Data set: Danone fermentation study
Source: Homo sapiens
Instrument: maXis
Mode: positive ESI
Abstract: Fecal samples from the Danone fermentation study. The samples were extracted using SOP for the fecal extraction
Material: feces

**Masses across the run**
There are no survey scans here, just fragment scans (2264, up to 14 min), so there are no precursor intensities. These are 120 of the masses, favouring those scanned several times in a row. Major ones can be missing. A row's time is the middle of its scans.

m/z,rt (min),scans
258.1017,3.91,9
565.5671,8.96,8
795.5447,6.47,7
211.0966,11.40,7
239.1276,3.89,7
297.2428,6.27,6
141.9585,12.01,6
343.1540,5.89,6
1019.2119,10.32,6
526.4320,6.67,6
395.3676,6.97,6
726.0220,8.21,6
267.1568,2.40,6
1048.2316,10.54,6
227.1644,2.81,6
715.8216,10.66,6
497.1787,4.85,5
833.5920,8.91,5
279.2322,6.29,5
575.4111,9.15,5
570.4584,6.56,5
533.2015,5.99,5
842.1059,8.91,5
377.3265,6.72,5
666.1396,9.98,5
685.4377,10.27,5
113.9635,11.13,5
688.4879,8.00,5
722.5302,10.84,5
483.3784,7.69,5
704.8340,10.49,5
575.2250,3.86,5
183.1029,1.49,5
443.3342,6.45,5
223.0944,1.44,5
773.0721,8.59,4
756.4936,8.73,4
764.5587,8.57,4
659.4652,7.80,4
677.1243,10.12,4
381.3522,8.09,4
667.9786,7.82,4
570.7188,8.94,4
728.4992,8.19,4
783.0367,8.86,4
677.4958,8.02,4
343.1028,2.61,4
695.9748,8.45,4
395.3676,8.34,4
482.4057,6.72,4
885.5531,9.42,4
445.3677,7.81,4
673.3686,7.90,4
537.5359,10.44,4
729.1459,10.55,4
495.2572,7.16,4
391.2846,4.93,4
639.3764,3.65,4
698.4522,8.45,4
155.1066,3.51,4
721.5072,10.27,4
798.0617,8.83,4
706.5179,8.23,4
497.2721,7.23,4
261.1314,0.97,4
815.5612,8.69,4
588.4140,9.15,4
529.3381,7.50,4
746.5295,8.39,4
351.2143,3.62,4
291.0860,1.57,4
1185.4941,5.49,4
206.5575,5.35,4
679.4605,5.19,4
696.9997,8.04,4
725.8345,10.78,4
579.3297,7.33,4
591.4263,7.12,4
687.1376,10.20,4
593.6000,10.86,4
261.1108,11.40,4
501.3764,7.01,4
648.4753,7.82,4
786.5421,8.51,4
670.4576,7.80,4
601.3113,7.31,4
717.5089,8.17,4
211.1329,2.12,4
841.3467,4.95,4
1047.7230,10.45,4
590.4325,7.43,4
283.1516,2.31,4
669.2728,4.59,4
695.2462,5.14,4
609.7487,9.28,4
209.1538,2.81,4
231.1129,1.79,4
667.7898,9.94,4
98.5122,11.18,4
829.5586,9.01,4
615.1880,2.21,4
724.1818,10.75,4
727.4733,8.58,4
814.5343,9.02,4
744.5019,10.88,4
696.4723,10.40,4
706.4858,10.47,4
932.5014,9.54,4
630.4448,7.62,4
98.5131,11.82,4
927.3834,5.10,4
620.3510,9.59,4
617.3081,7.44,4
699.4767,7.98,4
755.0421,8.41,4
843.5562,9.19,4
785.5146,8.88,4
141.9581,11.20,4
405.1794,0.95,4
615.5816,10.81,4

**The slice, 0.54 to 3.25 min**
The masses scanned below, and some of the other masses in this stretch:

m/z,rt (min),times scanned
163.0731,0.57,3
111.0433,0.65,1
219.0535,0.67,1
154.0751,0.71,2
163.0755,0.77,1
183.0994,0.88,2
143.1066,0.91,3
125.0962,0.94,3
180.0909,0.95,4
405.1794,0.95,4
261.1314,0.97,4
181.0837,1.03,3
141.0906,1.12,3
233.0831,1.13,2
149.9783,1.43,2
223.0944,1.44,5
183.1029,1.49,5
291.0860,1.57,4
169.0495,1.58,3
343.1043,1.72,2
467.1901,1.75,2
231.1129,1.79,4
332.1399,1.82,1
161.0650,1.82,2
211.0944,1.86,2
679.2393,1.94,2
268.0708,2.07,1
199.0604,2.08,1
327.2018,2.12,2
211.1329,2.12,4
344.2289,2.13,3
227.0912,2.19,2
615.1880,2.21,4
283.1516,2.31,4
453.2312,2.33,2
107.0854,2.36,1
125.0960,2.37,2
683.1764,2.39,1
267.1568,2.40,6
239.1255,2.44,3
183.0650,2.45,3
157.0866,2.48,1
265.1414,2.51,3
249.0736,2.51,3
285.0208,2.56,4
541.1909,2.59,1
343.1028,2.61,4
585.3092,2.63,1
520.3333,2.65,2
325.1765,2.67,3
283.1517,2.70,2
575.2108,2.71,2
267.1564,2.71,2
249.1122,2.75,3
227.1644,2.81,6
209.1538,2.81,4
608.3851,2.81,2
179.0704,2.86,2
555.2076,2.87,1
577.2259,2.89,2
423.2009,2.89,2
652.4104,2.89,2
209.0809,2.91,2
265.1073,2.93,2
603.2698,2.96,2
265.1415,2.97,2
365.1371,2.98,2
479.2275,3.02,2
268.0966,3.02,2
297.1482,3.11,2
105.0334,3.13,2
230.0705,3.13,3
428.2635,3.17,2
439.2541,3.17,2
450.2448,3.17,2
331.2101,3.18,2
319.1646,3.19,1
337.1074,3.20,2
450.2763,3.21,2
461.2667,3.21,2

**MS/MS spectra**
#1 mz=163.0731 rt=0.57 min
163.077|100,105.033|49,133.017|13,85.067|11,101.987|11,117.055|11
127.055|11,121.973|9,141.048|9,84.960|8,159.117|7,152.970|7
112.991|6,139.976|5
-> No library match. No confident formula. Low-mass fragments fit 117.055 C5H9O3+.

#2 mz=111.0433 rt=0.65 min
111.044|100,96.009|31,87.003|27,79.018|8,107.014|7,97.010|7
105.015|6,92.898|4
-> Tentative composition C6H7O2+. A better scan would help confirm this.

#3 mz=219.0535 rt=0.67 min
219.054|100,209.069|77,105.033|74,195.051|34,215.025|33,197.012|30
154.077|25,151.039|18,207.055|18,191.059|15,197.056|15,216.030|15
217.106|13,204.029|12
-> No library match. No confident formula. Losses from the precursor: CO to 191.059.

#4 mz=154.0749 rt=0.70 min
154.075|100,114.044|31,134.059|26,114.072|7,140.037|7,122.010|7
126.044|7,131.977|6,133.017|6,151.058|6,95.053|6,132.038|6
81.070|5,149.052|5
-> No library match. No confident formula. Losses from the precursor: C2H4 to 126.044. Low-mass fragments fit 81.070 C6H9+.

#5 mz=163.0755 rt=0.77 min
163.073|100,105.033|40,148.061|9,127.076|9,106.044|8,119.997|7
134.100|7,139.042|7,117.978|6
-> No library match. Tentative formulas, best first: C10H11O2+ 0.21.

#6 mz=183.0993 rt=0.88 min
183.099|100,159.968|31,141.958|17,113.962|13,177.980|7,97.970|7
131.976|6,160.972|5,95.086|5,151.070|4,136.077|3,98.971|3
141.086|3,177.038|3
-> Likely inorganic or metal-containing ion. (p = 0.80)

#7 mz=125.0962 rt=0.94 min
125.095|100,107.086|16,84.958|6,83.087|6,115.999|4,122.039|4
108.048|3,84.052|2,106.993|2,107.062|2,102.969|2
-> Ion formula C8H13O+; adduct and structure open. A better scan would help confirm this.

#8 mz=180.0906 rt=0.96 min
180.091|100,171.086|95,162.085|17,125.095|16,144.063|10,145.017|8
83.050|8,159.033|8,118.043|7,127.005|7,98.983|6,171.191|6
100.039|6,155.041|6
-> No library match. No confident formula.

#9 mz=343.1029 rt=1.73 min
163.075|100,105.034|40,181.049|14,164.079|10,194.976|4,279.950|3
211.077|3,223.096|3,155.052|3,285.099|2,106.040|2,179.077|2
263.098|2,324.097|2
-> Tentative composition C15H19O9+. Another ion of the same compound would help confirm this. (p = 0.61).
Fragment ions: m/z 181.049 C9H9O4+ loss of C6H10O5; m/z 163.075 C10H11O2+ loss of C5H8O7; m/z 105.034 C7H5O+

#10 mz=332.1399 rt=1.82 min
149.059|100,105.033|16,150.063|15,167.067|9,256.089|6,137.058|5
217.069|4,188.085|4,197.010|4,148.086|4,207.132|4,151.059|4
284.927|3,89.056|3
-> Tentative composition C17H19FN3O3+. This spectrum alone may not be enough to confirm it. (p = 0.51).
Fragment ions: m/z 149.059 C9H9O2+ loss of C8H10FN3O; m/z 148.086 C8H10N3+ loss of C9H9FO3; m/z 105.033 C7H5O+

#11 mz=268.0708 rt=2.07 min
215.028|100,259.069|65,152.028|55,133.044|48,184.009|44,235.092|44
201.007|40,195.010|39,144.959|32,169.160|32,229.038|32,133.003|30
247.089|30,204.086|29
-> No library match. No confident formula.

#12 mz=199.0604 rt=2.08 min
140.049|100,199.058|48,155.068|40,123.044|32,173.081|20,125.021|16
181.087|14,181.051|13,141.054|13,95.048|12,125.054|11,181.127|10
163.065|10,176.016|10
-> Tentatively Syringic acid, COc1cc(C(=O)O)cc(OC)c1O (C9H10O5, [M+H]+).

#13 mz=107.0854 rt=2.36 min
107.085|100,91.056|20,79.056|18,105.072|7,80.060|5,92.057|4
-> Ion formula C8H11+; adduct and structure open. A better scan would help confirm this.

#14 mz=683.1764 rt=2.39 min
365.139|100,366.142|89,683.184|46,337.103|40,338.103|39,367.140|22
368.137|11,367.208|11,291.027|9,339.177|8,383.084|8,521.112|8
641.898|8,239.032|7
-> Tentative composition C28H36NaO18+. A better scan would help confirm this. (p = 0.73).
Fragment ions: m/z 683.184 C28H36NaO18+ (precursor); m/z 367.140 C18H23O8+; m/z 366.142 C20H23NaO5+•; m/z 365.139 C22H21O5+; m/z 339.177 C16H28NaO6+; m/z 337.103 C18H18NaO5+; m/z 291.027 C15H8NaO5+; m/z 239.032 C12H8NaO4+

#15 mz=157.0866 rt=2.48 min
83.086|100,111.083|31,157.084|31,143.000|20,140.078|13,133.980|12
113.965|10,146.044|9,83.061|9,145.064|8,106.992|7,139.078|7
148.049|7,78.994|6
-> Tentative composition C8H13O3+. (p = 0.79).
Fragment ions: m/z 83.086 C6H11+ loss of C2H2O3

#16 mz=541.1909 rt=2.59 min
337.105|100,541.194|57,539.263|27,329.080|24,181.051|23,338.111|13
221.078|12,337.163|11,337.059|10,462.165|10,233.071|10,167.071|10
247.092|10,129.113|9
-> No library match. No confident formula. Losses from the precursor: C8H13NO5 to 338.111. Low-mass fragments fit 129.113 C5H13N4+.

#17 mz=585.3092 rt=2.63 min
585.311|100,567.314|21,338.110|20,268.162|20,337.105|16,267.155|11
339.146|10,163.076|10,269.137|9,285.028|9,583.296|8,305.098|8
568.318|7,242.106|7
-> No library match. No confident formula.

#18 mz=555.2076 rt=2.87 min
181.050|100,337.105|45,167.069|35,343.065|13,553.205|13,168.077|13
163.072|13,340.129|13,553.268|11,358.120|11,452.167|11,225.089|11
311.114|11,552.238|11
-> Ion C26H35O13+, likely [M+H]+ of C26H34O13; structure open. (p = 0.92). Class: Tannins. A better scan would help confirm this.
Fragment ions: m/z 452.167 C22H28O10+•; m/z 358.120 C23H18O4+•; m/z 343.065 C14H15O10+; m/z 340.129 C20H20O5+•; m/z 181.050 C9H9O4+; m/z 167.069 C9H11O3+
Candidates for C26H34O13 [M+H]+, with the chance of each: COc1cc(C(=O)OCC2OC(Oc3c(OC)cc(CCCO)cc3OC)C(O)C(O)C2O)cc(OC)c1O (in silico) 0.10; not listed 0.90

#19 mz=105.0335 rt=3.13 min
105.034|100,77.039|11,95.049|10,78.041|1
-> Ion formula C7H5O+; adduct and structure open. A better scan would help confirm this. (p = 0.95).
Fragment ions: m/z 105.034 C7H5O+ (precursor); m/z 77.039 C6H5+ loss of CO
Candidates for C7H4O [M+H]+, with the chance of each: bicyclo[2.2.1]hepta-1(6),3,5-trien-2-one, O=C1C=C2C=C=C1C2 0.08; bicyclo[3.1.0]hexa-1,3,5-triene-2-carbaldehyde, O=Cc1ccc2cc1-2 0.05; C=C1C=C=C=CC1=O 0.03; not listed 0.84

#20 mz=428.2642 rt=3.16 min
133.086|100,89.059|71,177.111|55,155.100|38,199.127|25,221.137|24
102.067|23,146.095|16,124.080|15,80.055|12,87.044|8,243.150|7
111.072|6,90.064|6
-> Tentative composition C22H38NO7+. A better scan would help confirm this. (p = 0.81).
Fragment ions: m/z 221.137 C10H21O5+; m/z 177.111 C8H17O4+; m/z 133.086 C6H13O3+; m/z 89.059 C4H9O2+; m/z 87.044 C4H7O2+

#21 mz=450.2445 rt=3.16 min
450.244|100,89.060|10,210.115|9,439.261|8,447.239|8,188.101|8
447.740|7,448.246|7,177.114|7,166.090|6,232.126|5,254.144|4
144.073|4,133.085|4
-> Tentative composition C22H37NNaO7+. Another ion of the same compound would help confirm this.

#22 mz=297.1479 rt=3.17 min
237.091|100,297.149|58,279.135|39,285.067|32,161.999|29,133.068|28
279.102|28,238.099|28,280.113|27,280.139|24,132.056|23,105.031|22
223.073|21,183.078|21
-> Ion formula C19H21O3+; adduct and structure open. Some main peaks are unassigned, so the spectrum may be mixed.

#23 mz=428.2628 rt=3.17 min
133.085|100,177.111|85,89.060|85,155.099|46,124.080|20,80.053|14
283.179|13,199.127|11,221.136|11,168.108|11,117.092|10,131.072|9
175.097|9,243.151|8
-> Tentative composition C22H38NO7+. A better scan would help confirm this. (p = 0.81).
Fragment ions: m/z 283.179 C15H25NO4+•; m/z 177.111 C8H17O4+; m/z 175.097 C8H15O4+; m/z 133.085 C6H13O3+; m/z 117.092 C6H13O2+; m/z 89.060 C4H9O2+

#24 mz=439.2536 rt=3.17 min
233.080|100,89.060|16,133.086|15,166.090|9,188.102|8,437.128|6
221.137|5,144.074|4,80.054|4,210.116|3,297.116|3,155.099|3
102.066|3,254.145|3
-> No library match. No confident formula. Low-mass fragments fit 133.086 C6H13O3+, 89.060 C4H9O2+.

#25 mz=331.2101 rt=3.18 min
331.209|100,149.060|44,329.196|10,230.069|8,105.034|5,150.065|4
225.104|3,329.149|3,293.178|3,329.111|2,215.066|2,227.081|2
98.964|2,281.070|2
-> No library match. Tentative formulas, best first: C17H31O6+ 0.09.

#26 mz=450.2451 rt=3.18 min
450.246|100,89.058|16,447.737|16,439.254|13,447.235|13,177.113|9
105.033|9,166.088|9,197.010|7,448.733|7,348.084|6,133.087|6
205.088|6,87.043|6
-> Tentative composition C22H37NNaO7+. Another ion of the same compound would help confirm this.

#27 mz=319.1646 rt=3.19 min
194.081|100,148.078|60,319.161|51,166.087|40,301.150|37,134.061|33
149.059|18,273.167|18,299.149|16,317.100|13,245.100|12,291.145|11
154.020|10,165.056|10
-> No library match. No confident formula.

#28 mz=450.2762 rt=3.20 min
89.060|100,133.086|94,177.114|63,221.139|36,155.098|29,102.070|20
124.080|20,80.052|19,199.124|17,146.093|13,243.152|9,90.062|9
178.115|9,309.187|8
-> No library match. No confident formula. Low-mass fragments fit 133.086 C6H13O3+, 89.060 C4H9O2+.

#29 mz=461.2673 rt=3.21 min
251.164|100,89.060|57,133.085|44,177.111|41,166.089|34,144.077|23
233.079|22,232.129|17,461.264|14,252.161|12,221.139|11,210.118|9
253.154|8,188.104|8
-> Tentative composition C25H37N2O6+. A better scan would help confirm this. (p = 0.61).
Fragment ions: m/z 461.264 C25H37N2O6+ (precursor); m/z 253.154 C13H21N2O3+; m/z 252.161 C17H20N2+•; m/z 251.164 C15H23O3+

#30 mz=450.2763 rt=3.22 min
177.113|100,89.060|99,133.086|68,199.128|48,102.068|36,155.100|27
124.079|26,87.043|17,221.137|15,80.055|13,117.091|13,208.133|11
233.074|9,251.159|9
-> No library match. No confident formula. Low-mass fragments fit 117.091 C6H13O2+, 89.060 C4H9O2+.

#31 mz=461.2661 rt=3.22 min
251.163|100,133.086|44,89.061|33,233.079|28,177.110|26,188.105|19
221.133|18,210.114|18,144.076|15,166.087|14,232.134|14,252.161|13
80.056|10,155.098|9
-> Tentative composition C25H37N2O6+. A better scan would help confirm this. (p = 0.77).
Fragment ions: m/z 252.161 C17H20N2+•; m/z 251.163 C15H23O3+; m/z 233.079 C13H13O4+; m/z 232.134 C14H18NO2+; m/z 221.133 C17H17+

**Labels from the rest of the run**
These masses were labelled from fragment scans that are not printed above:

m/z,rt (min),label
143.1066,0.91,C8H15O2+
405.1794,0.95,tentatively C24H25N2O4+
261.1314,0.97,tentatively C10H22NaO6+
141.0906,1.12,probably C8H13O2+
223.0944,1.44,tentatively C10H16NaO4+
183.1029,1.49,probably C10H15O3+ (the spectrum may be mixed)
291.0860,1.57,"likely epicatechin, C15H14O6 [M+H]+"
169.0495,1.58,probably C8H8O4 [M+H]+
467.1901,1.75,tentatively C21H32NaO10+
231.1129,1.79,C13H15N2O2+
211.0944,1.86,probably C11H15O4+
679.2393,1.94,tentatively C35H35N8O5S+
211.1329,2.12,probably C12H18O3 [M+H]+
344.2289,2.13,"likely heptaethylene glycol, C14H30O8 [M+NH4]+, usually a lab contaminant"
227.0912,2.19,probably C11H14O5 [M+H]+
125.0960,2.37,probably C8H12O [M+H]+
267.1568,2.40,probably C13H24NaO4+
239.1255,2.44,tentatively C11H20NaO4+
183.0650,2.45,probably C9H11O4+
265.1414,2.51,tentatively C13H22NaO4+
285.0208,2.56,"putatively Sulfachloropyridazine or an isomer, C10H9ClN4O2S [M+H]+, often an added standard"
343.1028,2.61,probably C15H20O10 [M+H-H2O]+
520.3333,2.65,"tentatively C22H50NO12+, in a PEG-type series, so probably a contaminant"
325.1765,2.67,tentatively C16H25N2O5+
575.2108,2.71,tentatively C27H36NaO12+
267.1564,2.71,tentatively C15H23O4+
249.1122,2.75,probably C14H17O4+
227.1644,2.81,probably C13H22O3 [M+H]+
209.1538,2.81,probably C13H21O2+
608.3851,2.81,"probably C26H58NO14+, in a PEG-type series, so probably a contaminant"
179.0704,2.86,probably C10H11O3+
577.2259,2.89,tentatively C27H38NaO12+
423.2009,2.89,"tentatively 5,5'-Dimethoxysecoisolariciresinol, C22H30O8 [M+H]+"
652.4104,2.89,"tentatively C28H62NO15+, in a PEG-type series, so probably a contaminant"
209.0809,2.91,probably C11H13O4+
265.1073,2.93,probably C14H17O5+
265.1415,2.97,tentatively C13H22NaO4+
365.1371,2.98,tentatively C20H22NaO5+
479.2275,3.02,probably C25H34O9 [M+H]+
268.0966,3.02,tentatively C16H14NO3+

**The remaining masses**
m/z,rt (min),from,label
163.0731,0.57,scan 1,no label
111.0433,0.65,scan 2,tentatively C6H7O2+
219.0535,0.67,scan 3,no label
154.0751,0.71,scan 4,no label
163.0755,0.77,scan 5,no label
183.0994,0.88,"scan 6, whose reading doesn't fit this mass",no label
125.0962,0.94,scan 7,probably C8H13O+
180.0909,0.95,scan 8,no label
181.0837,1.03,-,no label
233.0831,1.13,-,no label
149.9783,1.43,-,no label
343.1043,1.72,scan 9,tentatively C15H19O9+
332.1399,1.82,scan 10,tentatively C17H19FN3O3+
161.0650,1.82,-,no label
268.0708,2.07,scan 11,no label
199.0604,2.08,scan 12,"tentatively Syringic acid, C9H10O5 [M+H]+"
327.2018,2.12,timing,"probably [M+H]+ of the molecule that gives 344.2289 (likely heptaethylene glycol), usually a lab contaminant"
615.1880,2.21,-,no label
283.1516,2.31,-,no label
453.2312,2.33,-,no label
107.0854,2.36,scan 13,probably C8H11+
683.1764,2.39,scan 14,tentatively C28H36NaO18+
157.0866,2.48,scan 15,tentatively C8H13O3+
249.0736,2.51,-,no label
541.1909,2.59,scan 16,no label
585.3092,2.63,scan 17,no label
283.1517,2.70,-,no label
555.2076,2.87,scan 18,probably C26H34O13 [M+H]+
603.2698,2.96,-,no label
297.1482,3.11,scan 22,probably C19H21O3+ (the spectrum may be mixed)
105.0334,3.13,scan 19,probably C7H5O+
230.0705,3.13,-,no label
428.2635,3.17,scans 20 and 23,"tentatively C22H38NO7+, in a PEG-type series, so probably a contaminant"
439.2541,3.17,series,"probably an ethoxylated polymer, in a series 44.026 Da apart in neutral mass"
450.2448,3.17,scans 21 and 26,"tentatively C22H37NNaO7+, in a PEG-type series, so probably a contaminant"
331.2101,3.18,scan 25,no label
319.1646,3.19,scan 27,no label
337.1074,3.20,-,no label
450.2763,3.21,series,"probably an ethoxylated polymer, in a series 44.026 Da apart in neutral mass"
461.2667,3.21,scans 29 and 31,tentatively C25H37N2O6+

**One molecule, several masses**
- At 2.13 min, 2 masses probably come from one molecule, likely heptaethylene glycol (C14H30O8), usually a lab contaminant: 344.2289 [M+NH4]+ and 327.2018 [M+H]+.